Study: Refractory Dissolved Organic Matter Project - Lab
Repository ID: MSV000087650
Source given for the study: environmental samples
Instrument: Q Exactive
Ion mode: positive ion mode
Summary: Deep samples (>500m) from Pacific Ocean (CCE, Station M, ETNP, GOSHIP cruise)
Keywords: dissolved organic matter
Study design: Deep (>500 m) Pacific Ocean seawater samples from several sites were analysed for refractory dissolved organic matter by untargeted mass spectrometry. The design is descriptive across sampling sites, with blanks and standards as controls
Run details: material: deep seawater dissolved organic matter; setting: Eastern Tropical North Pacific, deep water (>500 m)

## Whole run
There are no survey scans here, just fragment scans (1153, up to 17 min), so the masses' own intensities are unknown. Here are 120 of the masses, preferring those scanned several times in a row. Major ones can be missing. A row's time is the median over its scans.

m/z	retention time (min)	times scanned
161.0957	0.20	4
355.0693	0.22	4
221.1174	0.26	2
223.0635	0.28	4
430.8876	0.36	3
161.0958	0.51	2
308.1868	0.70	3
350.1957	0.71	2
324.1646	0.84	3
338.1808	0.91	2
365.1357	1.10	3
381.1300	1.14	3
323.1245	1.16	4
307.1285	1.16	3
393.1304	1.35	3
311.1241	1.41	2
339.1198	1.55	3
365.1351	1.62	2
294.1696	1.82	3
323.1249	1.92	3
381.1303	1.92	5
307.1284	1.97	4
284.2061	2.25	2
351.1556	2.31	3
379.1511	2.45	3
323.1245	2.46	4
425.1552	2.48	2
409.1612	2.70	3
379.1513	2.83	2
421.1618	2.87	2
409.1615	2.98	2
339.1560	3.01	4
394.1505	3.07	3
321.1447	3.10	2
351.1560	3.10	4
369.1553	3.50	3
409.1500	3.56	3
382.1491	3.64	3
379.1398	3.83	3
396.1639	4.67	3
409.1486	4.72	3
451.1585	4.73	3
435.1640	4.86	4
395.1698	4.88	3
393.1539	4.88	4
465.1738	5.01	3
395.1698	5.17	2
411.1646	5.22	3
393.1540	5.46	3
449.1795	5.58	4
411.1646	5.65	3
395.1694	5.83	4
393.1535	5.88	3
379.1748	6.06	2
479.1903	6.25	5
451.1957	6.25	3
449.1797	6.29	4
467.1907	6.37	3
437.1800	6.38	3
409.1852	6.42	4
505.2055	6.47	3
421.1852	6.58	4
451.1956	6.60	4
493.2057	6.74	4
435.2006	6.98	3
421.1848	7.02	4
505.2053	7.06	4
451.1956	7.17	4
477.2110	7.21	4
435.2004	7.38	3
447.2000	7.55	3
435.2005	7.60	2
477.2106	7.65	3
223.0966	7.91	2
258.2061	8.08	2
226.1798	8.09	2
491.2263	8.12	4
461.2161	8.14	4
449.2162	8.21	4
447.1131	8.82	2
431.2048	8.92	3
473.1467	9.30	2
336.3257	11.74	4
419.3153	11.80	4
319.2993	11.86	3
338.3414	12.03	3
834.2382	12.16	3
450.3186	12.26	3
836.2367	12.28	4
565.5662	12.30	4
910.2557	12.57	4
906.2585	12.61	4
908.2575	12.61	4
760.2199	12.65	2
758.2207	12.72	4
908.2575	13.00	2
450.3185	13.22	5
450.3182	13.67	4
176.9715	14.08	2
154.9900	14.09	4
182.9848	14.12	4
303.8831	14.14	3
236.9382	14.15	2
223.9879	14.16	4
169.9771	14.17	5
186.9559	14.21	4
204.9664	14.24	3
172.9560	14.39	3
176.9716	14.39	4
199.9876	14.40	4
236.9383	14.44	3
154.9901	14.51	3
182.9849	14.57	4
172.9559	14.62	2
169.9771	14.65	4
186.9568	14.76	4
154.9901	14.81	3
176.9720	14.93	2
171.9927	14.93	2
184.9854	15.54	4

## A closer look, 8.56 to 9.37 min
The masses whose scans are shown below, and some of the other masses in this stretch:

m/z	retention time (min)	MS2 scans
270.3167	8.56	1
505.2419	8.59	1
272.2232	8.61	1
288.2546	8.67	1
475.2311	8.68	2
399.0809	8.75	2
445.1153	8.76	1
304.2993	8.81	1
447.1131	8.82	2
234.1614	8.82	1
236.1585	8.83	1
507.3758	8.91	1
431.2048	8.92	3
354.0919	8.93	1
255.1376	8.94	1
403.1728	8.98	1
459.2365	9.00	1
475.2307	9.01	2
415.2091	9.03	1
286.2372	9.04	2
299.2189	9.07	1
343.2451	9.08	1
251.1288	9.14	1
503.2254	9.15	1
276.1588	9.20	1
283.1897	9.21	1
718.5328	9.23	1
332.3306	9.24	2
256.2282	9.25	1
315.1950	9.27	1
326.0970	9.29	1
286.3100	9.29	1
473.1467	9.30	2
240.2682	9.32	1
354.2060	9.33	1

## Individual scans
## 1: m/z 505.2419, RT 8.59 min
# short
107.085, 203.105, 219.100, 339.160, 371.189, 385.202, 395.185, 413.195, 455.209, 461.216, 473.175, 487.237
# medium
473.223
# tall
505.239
Assigned ions: 461.216 C25H33O8+, 219.100 C13H15O3+. Tentative composition C27H37O9+. (p = 0.90)

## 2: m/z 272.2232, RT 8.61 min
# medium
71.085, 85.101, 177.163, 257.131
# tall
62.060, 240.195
Fragments with one fitting formula: 85.101 C6H13+, 71.085 C5H11+, 62.060 C2H8NO+.

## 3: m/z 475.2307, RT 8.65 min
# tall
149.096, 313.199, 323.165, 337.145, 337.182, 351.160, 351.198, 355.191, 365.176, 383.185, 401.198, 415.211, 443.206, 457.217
Assigned product ions: 443.206 C25H31O7+, 313.199 C17H29O5+. Tentative composition C26H35O8+.

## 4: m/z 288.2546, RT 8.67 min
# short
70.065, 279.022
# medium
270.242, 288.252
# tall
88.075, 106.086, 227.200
Fragments with one fitting formula: 106.086 C4H12NO2+, 88.075 C4H10NO+.

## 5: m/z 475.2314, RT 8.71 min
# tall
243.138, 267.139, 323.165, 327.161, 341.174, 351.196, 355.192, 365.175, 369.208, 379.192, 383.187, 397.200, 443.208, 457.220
Precursor loses H2O to 457.220. Composition C26H35O8+; not identified further. A better scan would help confirm this.

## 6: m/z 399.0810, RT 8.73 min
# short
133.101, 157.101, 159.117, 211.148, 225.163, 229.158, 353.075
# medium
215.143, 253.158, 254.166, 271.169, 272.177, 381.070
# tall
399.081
Precursor loses H2O to 381.070, CH2O2 to 353.075. Fragments with one fitting formula: 159.117 C12H15+, 157.101 C12H13+, 133.101 C10H13+.

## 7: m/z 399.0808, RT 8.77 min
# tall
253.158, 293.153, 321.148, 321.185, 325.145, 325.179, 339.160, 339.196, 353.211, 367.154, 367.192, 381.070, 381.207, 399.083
Precursor loses H2O to 381.070.

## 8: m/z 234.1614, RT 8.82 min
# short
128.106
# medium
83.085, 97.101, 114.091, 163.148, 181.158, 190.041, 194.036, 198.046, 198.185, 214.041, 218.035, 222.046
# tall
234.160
Precursor loses HCl to 198.185. Fragments: 198.185 C12H24NO+, 128.106 C7H14NO+, 114.091 C6H12NO+, 97.101 C7H13+, 83.085 C6H11+. Tentative composition C12H25ClNO+.

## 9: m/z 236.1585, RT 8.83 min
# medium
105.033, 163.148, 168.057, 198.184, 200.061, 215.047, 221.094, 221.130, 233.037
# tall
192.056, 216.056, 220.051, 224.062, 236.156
Fragments with one fitting formula: 163.148 C12H19+.

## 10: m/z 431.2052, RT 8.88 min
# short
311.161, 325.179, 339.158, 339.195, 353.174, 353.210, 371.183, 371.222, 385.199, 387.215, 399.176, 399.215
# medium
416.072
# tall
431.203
Precursor loses CO2 to 387.215, CH2O2 to 385.199, C2H4O2 to 371.183. Composition C24H31O7+; not identified further. (p = 0.92).
Ranked candidates for C24H30O7 [M+H]+:
  COC(=O)C1CC23OC2C(=O)CCC3(C)C23OC2CC2(C)C(CCC24CCC(=O)O4)C13 (0.19)
  COC(=O)C1CC2=CC(=O)CCC2(C)C23OC2CC2(C)C(CCC24CC(O)C(=O)O4)C13 (0.18)
  COC(=O)C1CC2=COC(=O)CCC2(C)C23OC2CC2(C)C(CCC24CCC(=O)O4)C13 (0.04)
  COC(=O)C1C(O)C2=CC(=O)CCC2(C)C23OC2CC2(C)C(CCC24CCC(=O)O4)C13 (0.03)
  something else (0.56)

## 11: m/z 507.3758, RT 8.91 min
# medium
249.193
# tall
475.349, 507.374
Precursor loses CH4O to 475.349. Peaks explained: 475.349 C26H48N2NaO4+, 249.193 C13H26N2NaO+. Ion C27H52N2NaO5+, likely [M+Na]+ of C27H52N2O5; structure open. (p = 0.80)

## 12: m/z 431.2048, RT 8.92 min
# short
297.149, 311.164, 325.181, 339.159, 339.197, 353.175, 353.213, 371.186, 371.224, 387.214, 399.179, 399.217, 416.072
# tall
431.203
Precursor loses CH4O to 399.179, CO2 to 387.214. Composition C24H31O7+; not identified further. A better scan would help confirm this.

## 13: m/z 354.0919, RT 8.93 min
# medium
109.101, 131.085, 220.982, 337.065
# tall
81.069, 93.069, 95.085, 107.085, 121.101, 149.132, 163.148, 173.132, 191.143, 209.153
Precursor loses NH3 to 337.065. Fragments with one fitting formula: 121.101 C9H13+, 107.085 C8H11+, 95.085 C7H11+, 93.069 C7H9+, 81.069 C6H9+. Candidate ion formulas, none certain: C17H21ClNO3S+, score 0.35.

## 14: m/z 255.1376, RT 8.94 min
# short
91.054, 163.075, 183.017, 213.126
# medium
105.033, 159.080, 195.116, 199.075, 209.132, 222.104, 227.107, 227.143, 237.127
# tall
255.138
Precursor loses H2O to 237.127, CO to 227.143, CH2O2 to 209.132, C2H4O2 to 195.116. Composition C17H19O2+; not identified further. A better scan would help confirm this. (p = 0.98)

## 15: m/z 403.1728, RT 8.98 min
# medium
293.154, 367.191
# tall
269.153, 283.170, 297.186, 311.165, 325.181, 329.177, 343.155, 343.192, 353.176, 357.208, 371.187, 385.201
No annotation.

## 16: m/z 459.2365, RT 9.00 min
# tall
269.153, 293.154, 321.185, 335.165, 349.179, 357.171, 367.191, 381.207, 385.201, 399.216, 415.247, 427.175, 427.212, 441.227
Peaks explained: 441.227 C26H33O6+, 415.247 C25H35O5+, 399.216 C24H31O5+, 349.179 C23H25O3+. Composition C26H35O7+; not identified further. (p = 0.95)

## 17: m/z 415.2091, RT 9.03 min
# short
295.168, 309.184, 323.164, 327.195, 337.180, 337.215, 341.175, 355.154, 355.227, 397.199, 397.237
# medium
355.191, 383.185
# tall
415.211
Not annotated.

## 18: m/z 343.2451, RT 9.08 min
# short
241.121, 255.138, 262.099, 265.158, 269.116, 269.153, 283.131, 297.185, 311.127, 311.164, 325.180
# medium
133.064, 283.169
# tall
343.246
Composition C17H36NaO5+; not identified further. This ion alone may not settle the call.

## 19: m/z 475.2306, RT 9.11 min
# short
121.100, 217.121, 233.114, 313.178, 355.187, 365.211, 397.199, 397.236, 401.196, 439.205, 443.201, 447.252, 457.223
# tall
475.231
Precursor loses C6H10O5 to 313.178. Tentative composition C26H35O8+. A better scan would help confirm this. (p = 0.84)

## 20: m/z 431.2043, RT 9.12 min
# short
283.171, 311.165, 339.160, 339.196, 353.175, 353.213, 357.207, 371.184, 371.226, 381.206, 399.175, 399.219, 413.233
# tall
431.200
Tentative composition C22H32NaO7+. A better scan would help confirm this.

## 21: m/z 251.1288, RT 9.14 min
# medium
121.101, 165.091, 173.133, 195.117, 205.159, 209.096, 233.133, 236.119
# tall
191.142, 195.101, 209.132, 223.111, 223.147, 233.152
Fragments with one fitting formula: 121.101 C9H13+.

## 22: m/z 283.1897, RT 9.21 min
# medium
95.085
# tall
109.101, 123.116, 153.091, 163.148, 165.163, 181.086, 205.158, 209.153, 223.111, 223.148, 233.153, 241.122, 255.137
Ion C16H27O4+, likely [M+H]+ of C16H26O4; structure open. (p = 0.80)

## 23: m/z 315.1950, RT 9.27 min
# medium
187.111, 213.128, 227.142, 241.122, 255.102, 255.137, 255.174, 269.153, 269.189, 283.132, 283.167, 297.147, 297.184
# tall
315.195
Assigned ions: 297.184 C20H25O2+, 269.189 C19H25O+, 255.174 C18H23O+, 255.137 C17H19O2+, 241.122 C16H17O2+, 187.111 C13H15O+. Composition C20H27O3+; not identified further. (p = 0.99)

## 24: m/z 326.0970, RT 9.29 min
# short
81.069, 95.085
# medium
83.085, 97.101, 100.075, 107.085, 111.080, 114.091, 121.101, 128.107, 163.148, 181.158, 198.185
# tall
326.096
Fragments with one fitting formula: 121.101 C9H13+, 114.091 C6H12NO+, 100.075 C5H10NO+, 97.101 C7H13+, 83.085 C6H11+.

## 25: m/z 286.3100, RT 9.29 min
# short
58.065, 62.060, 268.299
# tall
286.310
Precursor loses H2O to 268.299. Fragment formulas: 268.299 C18H38N+, 62.060 C2H8NO+, 58.065 C3H8N+. Ion C18H40NO+, likely [M+H]+ of C18H39NO; structure open. (p = 0.87)

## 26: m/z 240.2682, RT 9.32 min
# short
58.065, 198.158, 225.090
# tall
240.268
Composition C16H34N+; not identified further. (p = 0.99)

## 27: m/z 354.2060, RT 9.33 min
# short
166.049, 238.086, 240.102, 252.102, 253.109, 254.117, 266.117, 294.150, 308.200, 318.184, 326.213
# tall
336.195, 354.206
Fragment formulas: 336.195 C22H26NO2+, 308.200 C21H26NO+, 266.117 C17H16NO2+, 252.102 C16H14NO2+. Composition C22H28NO3+; not identified further. (p = 1.00)

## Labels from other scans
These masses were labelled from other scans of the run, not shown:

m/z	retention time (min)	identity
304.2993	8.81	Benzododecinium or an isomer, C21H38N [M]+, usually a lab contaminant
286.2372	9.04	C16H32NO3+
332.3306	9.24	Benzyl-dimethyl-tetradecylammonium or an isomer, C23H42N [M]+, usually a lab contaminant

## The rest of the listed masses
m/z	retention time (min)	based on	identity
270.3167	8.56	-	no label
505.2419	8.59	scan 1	tentatively C27H37O9+
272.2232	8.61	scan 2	no label
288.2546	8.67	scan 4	no label
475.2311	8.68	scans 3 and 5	tentatively C26H35O8+
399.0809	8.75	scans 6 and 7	no label
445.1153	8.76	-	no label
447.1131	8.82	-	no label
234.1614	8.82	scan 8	tentatively C12H25ClNO+
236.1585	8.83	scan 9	no label
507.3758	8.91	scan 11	probably C27H52N2O5 [M+Na]+
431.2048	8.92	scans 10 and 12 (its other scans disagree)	C24H31O7+
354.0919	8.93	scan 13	no label
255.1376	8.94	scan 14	probably C17H19O2+
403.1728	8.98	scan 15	no label
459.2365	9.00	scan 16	C26H35O7+
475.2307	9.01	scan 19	tentatively C26H35O8+
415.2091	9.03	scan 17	no label
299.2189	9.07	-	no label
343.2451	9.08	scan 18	probably C17H36NaO5+
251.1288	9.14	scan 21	no label
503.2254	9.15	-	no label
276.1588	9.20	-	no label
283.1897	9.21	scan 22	probably C16H26O4 [M+H]+
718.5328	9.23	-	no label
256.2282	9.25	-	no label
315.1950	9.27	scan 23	C20H27O3+
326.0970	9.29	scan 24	no label
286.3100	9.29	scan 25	probably C18H39NO [M+H]+
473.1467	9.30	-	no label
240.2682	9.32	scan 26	C16H34N+
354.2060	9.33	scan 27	C22H28NO3+